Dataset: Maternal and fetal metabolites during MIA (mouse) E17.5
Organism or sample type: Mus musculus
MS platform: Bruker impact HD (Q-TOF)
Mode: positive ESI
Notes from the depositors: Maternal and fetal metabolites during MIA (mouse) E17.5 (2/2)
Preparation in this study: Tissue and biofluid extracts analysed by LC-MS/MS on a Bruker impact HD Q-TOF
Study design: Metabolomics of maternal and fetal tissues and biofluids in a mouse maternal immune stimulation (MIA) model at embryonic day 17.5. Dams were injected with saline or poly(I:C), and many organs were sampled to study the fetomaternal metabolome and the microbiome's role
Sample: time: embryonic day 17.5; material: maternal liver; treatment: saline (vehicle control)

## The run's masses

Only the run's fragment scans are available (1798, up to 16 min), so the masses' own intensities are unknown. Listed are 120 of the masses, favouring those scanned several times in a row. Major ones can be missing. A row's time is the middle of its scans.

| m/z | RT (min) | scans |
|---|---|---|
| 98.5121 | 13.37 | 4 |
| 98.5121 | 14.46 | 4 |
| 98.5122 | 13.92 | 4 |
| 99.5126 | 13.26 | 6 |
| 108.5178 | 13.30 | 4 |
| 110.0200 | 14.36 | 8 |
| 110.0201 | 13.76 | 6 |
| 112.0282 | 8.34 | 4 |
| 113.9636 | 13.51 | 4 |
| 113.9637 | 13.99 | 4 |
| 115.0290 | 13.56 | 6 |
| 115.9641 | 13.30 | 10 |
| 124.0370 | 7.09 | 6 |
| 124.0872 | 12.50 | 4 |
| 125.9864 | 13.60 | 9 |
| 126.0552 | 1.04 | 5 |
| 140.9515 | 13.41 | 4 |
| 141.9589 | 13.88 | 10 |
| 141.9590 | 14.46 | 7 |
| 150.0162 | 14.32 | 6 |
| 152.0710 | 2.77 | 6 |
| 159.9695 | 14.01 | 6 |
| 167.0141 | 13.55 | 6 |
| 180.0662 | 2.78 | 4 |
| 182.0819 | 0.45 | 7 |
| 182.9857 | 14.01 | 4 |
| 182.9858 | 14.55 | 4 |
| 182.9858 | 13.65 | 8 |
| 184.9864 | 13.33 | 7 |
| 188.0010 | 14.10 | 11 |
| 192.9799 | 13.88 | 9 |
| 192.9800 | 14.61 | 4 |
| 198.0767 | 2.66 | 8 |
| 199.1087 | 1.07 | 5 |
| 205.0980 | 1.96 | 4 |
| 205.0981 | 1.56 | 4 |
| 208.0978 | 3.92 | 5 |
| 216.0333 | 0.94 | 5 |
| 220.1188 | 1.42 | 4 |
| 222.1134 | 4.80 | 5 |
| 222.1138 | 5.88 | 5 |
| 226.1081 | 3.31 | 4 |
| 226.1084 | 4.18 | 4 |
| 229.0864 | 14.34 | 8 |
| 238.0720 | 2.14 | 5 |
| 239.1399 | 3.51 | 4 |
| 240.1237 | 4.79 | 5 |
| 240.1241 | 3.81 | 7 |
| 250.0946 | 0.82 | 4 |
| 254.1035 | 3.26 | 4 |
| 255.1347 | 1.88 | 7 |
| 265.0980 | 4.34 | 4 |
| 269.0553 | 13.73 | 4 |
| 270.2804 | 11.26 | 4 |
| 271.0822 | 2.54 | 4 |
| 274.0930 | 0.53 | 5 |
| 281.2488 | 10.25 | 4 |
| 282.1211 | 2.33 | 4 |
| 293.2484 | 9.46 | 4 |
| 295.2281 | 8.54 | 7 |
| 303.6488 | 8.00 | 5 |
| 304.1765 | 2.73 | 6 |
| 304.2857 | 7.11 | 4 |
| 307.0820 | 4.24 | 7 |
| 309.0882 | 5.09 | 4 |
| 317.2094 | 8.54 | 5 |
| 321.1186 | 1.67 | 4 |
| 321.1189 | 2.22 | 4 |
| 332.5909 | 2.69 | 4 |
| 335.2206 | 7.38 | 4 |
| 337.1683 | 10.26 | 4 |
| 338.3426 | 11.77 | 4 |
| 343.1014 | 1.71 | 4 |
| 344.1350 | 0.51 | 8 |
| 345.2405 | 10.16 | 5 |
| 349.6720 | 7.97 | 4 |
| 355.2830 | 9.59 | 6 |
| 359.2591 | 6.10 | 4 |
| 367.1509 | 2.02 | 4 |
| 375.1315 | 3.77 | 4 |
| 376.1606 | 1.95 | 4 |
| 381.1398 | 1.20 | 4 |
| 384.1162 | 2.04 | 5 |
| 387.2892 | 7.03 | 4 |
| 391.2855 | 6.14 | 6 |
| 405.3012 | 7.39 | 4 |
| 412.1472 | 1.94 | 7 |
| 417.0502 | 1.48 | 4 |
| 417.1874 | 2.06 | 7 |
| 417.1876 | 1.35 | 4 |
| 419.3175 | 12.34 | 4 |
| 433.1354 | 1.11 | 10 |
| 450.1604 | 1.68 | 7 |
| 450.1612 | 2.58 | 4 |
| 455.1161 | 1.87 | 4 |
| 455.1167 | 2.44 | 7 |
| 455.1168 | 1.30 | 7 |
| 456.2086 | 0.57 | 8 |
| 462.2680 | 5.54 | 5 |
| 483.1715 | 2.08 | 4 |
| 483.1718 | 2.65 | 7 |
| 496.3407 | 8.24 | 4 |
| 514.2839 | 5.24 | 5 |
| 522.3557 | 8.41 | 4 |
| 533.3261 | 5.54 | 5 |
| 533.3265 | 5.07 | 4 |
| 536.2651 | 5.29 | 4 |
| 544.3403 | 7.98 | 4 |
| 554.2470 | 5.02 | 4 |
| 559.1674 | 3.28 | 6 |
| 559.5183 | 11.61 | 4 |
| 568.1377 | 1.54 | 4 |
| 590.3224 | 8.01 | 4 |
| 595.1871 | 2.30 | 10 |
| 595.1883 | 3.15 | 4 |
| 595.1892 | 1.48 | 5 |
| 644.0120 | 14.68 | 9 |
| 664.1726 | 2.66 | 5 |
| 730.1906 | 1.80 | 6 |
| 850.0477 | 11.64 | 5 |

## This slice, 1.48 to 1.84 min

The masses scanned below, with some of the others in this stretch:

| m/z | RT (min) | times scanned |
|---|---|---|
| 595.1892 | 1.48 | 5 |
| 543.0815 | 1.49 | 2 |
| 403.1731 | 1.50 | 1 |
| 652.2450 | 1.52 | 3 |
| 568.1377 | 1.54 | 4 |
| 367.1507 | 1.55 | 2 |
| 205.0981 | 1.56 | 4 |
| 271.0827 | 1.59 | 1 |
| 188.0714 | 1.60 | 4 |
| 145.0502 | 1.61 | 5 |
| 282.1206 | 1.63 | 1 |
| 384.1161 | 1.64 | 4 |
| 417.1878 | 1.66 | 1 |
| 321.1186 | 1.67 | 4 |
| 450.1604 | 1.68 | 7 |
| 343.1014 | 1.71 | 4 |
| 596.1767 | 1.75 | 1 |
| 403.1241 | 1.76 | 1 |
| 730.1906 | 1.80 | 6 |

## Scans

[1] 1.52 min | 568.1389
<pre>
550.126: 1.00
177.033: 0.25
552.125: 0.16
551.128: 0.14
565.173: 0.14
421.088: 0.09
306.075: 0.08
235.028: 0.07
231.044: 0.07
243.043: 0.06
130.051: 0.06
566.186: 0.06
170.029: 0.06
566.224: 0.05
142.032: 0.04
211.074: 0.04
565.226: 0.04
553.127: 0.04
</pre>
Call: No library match. Ranked ion formulas (unconfirmed): C24H24F2N3O11+, score 0.20; C21H25F3N3O12+, score 0.18. Precursor loses H2O to 550.126.

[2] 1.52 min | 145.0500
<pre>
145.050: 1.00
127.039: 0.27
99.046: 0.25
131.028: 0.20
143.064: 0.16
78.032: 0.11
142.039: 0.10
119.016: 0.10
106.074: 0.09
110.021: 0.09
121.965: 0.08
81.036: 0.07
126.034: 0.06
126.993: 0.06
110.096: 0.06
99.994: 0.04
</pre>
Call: Ion formula C6H9O4+; adduct and structure open.

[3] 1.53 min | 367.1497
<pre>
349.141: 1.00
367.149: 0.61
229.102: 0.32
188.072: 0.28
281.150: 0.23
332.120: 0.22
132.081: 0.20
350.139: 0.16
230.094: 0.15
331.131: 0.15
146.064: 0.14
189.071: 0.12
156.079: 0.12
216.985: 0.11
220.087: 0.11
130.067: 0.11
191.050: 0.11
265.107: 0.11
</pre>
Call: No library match. No formula scored well. Precursor loses C3H2O3 to 281.150. Small ions: 132.081 C9H10N+.

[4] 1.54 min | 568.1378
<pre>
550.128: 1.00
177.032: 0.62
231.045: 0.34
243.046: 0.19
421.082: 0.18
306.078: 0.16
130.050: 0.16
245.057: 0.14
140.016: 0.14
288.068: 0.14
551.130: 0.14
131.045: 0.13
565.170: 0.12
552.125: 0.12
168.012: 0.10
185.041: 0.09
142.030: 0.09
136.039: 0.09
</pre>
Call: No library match. Ranked ion formulas (unconfirmed): C20H31N3O12PS+, score 0.11; C21H25F3N3O12+, score 0.08. Precursor loses H2O to 550.128. Small ions: 130.050 C5H8NO3+.

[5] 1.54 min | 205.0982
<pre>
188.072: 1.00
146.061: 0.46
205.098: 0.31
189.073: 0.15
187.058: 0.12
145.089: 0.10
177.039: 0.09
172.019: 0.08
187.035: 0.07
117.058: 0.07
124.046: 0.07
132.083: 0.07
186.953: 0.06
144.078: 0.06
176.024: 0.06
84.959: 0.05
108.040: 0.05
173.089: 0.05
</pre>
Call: [M+H]+ of C11H12N2O2, probably Tryptophan, NC(Cc1c[nH]c2ccccc12)C(=O)O. Confidence 0.79. Likely class: Indoles and derivatives. A better scan would help confirm this.
Annotated peaks: 146.061 = C9H8NO+; 188.072 = C11H10NO2+; 205.098 = C11H13N2O2+ (precursor)
Ranked candidates for C11H12N2O2 [M+H]+: Tryptophan, NC(Cc1c[nH]c2ccccc12)C(=O)O (0.79); not listed (0.21)

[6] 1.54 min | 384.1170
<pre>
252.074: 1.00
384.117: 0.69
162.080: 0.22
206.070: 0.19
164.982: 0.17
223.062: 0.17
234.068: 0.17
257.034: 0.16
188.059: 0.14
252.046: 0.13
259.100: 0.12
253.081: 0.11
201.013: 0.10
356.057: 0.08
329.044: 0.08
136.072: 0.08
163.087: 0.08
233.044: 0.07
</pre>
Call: Likely S-N6-succinyladenosine, O=C(O)CC(Nc1ncnc2c1ncn2C1OC(CO)C(O)C1O)C(=O)O or a close isomer (C14H17N5O8, [M+H]+). Confidence 0.75. Likely class: Purine nucleosides.
Annotated peaks: 136.072 = C3H10N3O3+; 188.059 = C10H8N2O2+•; 252.046 = C6H10N3O8+; 252.074 = C9H10N5O4+; 253.081 = C11H13N2O5+; 384.117 = C14H18N5O8+ (precursor)
Ranked candidates for C14H17N5O8 [M+H]+: S-N6-succinyladenosine, O=C(O)CC(Nc1ncnc2c1ncn2C1OC(CO)C(O)C1O)C(=O)O (0.43); not listed (0.57)

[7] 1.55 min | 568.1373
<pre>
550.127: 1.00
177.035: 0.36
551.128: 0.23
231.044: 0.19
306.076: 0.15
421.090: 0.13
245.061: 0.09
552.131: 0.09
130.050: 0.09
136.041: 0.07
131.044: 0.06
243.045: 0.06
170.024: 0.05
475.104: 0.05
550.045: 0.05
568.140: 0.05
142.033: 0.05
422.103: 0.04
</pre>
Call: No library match. No formula scored well. Precursor loses H2O to 550.127. Small ions: 130.050 C5H8NO3+.

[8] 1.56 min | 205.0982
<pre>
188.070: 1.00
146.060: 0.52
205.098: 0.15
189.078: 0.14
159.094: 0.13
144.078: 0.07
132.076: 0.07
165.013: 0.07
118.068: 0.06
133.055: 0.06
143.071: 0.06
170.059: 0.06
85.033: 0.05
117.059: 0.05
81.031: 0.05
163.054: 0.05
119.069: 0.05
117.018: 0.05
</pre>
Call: Ion formula C11H13N2O2+; adduct and structure open. A better scan would help confirm this.

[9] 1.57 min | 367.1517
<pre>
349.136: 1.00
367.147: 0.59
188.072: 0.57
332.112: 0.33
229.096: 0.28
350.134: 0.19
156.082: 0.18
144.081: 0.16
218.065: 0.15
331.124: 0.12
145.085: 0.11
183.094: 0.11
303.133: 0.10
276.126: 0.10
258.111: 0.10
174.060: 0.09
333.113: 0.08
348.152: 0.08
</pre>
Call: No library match. No formula scored well. Small ions: 144.081 C10H10N+.

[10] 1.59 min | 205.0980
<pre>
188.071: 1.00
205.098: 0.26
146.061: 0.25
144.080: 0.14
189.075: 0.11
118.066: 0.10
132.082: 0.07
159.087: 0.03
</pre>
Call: Neutral formula C11H12N2O2 ([M+H]+); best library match Tryptophan, SMILES c1[nH]c2ccccc2c1CC(N)C(=O)O. The spectrum does not separate it from O=C(O)CNCc1c[nH]c2ccccc12. Compound class: Organoheterocyclic compounds / Indoles and derivatives.
Annotated peaks: 118.066 = C8H8N+; 132.082 = C9H10N+; 146.061 = C9H8NO+; 188.071 = C11H10NO2+; 205.098 = C11H13N2O2+ (precursor)

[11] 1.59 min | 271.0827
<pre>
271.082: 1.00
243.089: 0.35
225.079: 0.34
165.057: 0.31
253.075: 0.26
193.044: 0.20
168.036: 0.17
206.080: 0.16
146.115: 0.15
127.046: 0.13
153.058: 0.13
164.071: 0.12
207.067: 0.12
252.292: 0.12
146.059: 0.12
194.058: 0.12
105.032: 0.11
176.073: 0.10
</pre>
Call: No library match. No formula scored well. Precursor loses CH2O2 + H2O to 207.067.

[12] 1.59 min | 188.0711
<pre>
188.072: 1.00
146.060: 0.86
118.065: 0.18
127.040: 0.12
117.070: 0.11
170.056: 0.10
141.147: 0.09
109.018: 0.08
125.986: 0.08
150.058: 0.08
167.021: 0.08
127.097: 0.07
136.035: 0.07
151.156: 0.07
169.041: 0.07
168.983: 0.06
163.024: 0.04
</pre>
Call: Elutes with scan 5, and the two masses fit one molecule, C11H12N2O2, as [M+H]+ there and [M+H-NH3]+ here. That would make the ion C11H10NO2+.
Annotated peaks: 117.070 = C9H9+; 118.065 = C8H8N+; 146.060 = C9H8NO+; 188.072 = C11H10NO2+ (precursor)

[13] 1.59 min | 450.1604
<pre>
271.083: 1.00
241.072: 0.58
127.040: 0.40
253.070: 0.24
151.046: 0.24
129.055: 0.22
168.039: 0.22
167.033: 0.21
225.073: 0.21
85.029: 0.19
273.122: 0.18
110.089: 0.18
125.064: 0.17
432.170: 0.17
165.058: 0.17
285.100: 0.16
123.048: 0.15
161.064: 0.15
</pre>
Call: Best ion formula, uncertain: C18H28NO12+. A better scan would help confirm this.

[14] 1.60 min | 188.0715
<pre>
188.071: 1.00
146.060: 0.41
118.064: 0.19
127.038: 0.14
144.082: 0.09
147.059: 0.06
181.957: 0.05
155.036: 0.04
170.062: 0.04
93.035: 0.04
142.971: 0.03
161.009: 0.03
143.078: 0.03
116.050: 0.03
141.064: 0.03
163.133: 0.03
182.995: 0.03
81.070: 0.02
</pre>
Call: Comes out with scan 5, and together they fit one molecule, C11H12N2O2, as [M+H]+ there and [M+H-NH3]+ here. The ion is then C11H10NO2+.

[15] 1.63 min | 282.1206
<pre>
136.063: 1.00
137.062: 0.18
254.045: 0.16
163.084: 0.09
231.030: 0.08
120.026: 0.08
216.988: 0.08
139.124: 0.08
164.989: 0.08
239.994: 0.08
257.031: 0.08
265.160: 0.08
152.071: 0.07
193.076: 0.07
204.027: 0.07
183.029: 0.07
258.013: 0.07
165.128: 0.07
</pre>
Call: Best ion formula, uncertain: C11H16N5O4+. Confidence 0.68.
Annotated peaks: 136.063 = C7H8N2O+•; 152.071 = C8H10NO2+

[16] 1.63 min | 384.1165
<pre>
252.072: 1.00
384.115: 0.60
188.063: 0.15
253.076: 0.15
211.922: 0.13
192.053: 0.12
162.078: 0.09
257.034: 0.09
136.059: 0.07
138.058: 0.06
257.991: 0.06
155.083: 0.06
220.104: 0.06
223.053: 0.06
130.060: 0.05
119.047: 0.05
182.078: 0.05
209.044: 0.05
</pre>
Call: [M+H]+ of C14H17N5O8; best candidate, uncertain: S-N6-succinyladenosine, O=C(O)CC(Nc1ncnc2c1ncn2C1OC(CO)C(O)C1O)C(=O)O. Confidence 0.52.
Annotated peaks: 155.083 = C7H11N2O2+; 162.078 = C7H8N5+; 182.078 = C4H12N3O5+; 192.053 = C9H8N2O3+•; 209.044 = C10H9O5+; 220.104 = C6H14N5O4+; 384.115 = C14H18N5O8+ (precursor)
Ranked candidates for C14H17N5O8 [M+H]+: S-N6-succinyladenosine, O=C(O)CC(Nc1ncnc2c1ncn2C1OC(CO)C(O)C1O)C(=O)O (0.52); not listed (0.48)

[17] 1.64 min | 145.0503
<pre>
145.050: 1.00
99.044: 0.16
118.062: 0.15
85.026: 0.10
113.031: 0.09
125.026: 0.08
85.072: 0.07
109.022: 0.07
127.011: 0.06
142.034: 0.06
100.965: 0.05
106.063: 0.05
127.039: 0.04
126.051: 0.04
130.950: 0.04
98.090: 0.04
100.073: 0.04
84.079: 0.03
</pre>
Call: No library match. No formula scored well. Precursor loses H2O to 127.039, CH2O2 to 99.044. Small ions: 127.039 C6H7O3+.

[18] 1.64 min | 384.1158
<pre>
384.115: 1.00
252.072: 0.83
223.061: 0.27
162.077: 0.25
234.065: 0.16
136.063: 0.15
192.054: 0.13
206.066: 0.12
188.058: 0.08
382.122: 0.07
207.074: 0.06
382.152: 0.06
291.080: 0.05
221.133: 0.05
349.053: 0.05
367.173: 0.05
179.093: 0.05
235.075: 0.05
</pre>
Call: [M+H]+ of C14H17N5O8; best candidate, uncertain: S-N6-succinyladenosine, O=C(O)CC(Nc1ncnc2c1ncn2C1OC(CO)C(O)C1O)C(=O)O. Confidence 0.52. Likely class: Purine nucleosides.
Annotated peaks: 162.077 = C6H12NO4+; 188.058 = C8H6N5O+; 192.054 = C9H8N2O3+•; 206.066 = C7H12NO6+; 234.065 = C11H10N2O4+•; 384.115 = C14H18N5O8+ (precursor)
Ranked candidates for C14H17N5O8 [M+H]+: S-N6-succinyladenosine, O=C(O)CC(Nc1ncnc2c1ncn2C1OC(CO)C(O)C1O)C(=O)O (0.52); not listed (0.48)

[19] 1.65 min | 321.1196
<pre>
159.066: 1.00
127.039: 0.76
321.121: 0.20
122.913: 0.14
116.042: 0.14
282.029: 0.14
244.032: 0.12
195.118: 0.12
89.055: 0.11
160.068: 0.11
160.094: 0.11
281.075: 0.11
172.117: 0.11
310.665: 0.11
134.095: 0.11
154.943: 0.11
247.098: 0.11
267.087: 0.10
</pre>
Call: Best ion formula, uncertain: C13H21O9+. Confidence 0.57.
Annotated peaks: 127.039 = C6H7O3+; 159.066 = C7H11O4+; 267.087 = C13H15O6+; 321.121 = C13H21O9+ (precursor)

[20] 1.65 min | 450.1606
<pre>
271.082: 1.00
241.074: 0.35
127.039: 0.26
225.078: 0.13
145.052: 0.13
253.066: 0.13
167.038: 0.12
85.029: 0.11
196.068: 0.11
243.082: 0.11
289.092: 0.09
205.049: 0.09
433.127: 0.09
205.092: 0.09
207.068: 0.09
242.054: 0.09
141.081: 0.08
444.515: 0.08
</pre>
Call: Best ion formula, uncertain: C18H28NO12+. Confidence 0.82.
Annotated peaks: 85.029 = C4H5O2+; 127.039 = C6H7O3+; 225.078 = C14H11NO2+•; 241.074 = C14H11NO3+•; 271.082 = C12H15O7+; 289.092 = C12H17O8+

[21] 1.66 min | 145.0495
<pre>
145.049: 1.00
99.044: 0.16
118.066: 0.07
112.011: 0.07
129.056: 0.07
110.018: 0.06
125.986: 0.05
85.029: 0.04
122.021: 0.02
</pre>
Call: Ion formula C6H9O4+; adduct and structure open.

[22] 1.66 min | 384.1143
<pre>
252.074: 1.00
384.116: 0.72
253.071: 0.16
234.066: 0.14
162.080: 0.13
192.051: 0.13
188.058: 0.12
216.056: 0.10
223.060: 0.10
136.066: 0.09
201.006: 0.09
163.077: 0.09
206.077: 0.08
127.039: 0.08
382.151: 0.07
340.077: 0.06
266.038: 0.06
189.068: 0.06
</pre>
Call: Tentatively S-N6-succinyladenosine, O=C(O)CC(Nc1ncnc2c1ncn2C1OC(CO)C(O)C1O)C(=O)O or a related isomer (C14H17N5O8, [M+H]+). A better scan would help confirm this. Confidence 0.69.
Annotated peaks: 127.039 = C6H7O3+; 162.080 = C9H10N2O+•; 188.058 = C10H8N2O2+•; 206.077 = C6H12N3O5+; 223.060 = C11H11O5+; 266.038 = C5H8N5O8+; 340.077 = C13H14N3O8+; 384.116 = C14H18N5O8+ (precursor)
Ranked candidates for C14H17N5O8 [M+H]+: S-N6-succinyladenosine, O=C(O)CC(Nc1ncnc2c1ncn2C1OC(CO)C(O)C1O)C(=O)O (0.46); not listed (0.54)

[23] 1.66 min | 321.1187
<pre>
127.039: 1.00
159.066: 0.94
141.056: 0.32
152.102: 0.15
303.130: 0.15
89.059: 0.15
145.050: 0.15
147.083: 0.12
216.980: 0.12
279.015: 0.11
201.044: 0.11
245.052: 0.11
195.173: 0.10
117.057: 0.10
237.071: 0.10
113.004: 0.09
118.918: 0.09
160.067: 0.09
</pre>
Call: Best ion formula, uncertain: C13H21O9+. Confidence 0.84.
Annotated peaks: 89.059 = C4H9O2+; 127.039 = C6H7O3+; 145.050 = C6H9O4+; 159.066 = C7H11O4+

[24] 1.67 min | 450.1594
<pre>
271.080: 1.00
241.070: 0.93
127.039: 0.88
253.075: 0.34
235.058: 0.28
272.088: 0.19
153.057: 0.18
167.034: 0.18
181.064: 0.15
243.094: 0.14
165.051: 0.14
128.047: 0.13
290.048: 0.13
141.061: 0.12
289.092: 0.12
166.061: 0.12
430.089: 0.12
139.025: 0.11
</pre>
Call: Likely formula C18H24O12 ([M+NH4]+, ion C18H28NO12+). A better scan would help confirm this. Confidence 0.76.
Annotated peaks: 127.039 = C6H7O3+; 139.025 = C3H7O6+; 153.057 = C11H7N+•; 167.034 = C8H7O4+; 181.064 = C13H9O+; 241.070 = C11H13O6+; 272.088 = C12H16O7+•; 289.092 = C12H17O8+
Ranked candidates for C18H24O12 [M+NH4]+: Griselinoside, COC(=O)C1=COC(OC2OC(CO)C(O)C(O)C2O)C2C(C(=O)OC)CC(=O)C12 (0.15); not listed (0.85)

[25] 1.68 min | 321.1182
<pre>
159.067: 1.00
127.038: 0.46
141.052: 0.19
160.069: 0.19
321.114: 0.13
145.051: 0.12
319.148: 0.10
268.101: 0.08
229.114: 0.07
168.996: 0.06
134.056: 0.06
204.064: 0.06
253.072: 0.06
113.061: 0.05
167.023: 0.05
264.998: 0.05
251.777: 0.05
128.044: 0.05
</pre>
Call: Best ion formula, uncertain: C13H21O9+. A better scan would help confirm this.

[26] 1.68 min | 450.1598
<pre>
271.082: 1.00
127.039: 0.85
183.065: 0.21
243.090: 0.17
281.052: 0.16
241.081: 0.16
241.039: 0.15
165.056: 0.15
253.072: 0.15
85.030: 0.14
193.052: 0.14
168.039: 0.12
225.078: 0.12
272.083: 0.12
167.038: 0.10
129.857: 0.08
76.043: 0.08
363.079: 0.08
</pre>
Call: Likely formula C18H24O12 ([M+NH4]+, ion C18H28NO12+). A better scan would help confirm this. Confidence 0.76.
Annotated peaks: 127.039 = C6H7O3+; 183.065 = C9H11O4+; 193.052 = C13H7NO+•; 225.078 = C14H11NO2+•; 243.090 = C14H13NO3+•; 253.072 = C12H13O6+; 271.082 = C12H15O7+; 281.052 = C9H13O10+
Ranked candidates for C18H24O12 [M+NH4]+: Griselinoside, COC(=O)C1=COC(OC2OC(CO)C(O)C(O)C2O)C2C(C(=O)OC)CC(=O)C12 (0.15); not listed (0.85)

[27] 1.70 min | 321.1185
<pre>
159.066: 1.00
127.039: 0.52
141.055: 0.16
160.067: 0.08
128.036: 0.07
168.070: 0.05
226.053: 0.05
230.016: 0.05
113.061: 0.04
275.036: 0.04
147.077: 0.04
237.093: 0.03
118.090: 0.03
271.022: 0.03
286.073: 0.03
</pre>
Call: Best ion formula, uncertain: C13H21O9+. A better scan would help confirm this. Confidence 0.82.
Annotated peaks: 127.039 = C6H7O3+; 141.055 = C7H9O3+; 159.066 = C7H11O4+

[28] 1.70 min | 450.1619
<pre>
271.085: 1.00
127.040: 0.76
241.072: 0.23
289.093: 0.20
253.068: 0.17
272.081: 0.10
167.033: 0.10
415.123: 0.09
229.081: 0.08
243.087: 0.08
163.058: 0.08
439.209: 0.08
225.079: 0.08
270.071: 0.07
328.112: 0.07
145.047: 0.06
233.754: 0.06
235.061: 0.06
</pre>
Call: Best ion formula, uncertain: C18H28NO12+. Confidence 0.69.
Annotated peaks: 127.040 = C6H7O3+; 235.061 = C12H11O5+; 241.072 = C11H13O6+; 243.087 = C11H15O6+; 271.085 = C15H13NO4+•; 289.093 = C12H17O8+; 415.123 = C18H23O11+

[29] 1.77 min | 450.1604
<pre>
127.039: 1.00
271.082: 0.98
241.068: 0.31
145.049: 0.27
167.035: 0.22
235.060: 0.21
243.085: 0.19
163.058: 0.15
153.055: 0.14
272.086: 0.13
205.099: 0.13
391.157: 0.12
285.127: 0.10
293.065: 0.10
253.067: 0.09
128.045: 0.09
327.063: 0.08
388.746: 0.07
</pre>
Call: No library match. No formula scored well.

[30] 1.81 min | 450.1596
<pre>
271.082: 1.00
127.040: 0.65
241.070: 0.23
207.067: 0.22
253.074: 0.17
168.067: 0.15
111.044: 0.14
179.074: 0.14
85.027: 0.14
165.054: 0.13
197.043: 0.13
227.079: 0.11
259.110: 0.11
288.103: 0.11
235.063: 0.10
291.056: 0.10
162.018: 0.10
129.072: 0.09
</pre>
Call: Best ion formula, uncertain: C22H28NO7S+. Confidence 0.57.
Annotated peaks: 111.044 = C6H7O2+; 179.074 = C7H15O3S+; 197.043 = C13H9S+; 207.067 = C14H9NO+•; 227.079 = C10H13NO5+•; 235.063 = C15H9NO2+•; 241.070 = C15H13OS+; 253.074 = C9H17O6S+; 271.082 = C12H15O7+; 288.103 = C19H14NO2+

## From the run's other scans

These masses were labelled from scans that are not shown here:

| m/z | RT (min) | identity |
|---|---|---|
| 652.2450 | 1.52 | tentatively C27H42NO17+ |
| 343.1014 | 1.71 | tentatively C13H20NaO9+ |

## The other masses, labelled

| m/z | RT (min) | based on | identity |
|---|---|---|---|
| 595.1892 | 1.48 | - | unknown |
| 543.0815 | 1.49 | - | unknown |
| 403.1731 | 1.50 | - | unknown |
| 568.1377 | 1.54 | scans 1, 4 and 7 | unknown |
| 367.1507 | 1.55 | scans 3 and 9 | unknown |
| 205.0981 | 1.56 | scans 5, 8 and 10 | likely Tryptophan, C11H12N2O2 [M+H]+ |
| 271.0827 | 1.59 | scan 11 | unknown |
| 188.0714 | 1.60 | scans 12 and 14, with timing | probably [M+H-NH3]+ of the molecule that gives 205.0981 (likely Tryptophan) |
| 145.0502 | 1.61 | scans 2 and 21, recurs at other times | probably C6H9O4+ (perhaps background, or a peak's tail) |
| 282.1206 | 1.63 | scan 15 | tentatively C11H16N5O4+ |
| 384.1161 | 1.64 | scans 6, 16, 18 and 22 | likely S-N6-succinyladenosine or an isomer, C14H17N5O8 [M+H]+ |
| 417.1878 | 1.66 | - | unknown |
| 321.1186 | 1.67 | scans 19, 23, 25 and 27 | tentatively C13H21O9+ |
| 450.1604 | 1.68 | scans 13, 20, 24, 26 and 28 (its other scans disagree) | probably C18H24O12 [M+NH4]+ |
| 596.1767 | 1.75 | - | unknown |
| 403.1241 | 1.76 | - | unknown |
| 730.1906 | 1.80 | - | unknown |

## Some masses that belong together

- At 1.56 min, 2 masses probably come from one molecule, likely Tryptophan (C11H12N2O2): 205.0981 [M+H]+ and 188.0714 [M+H-NH3]+.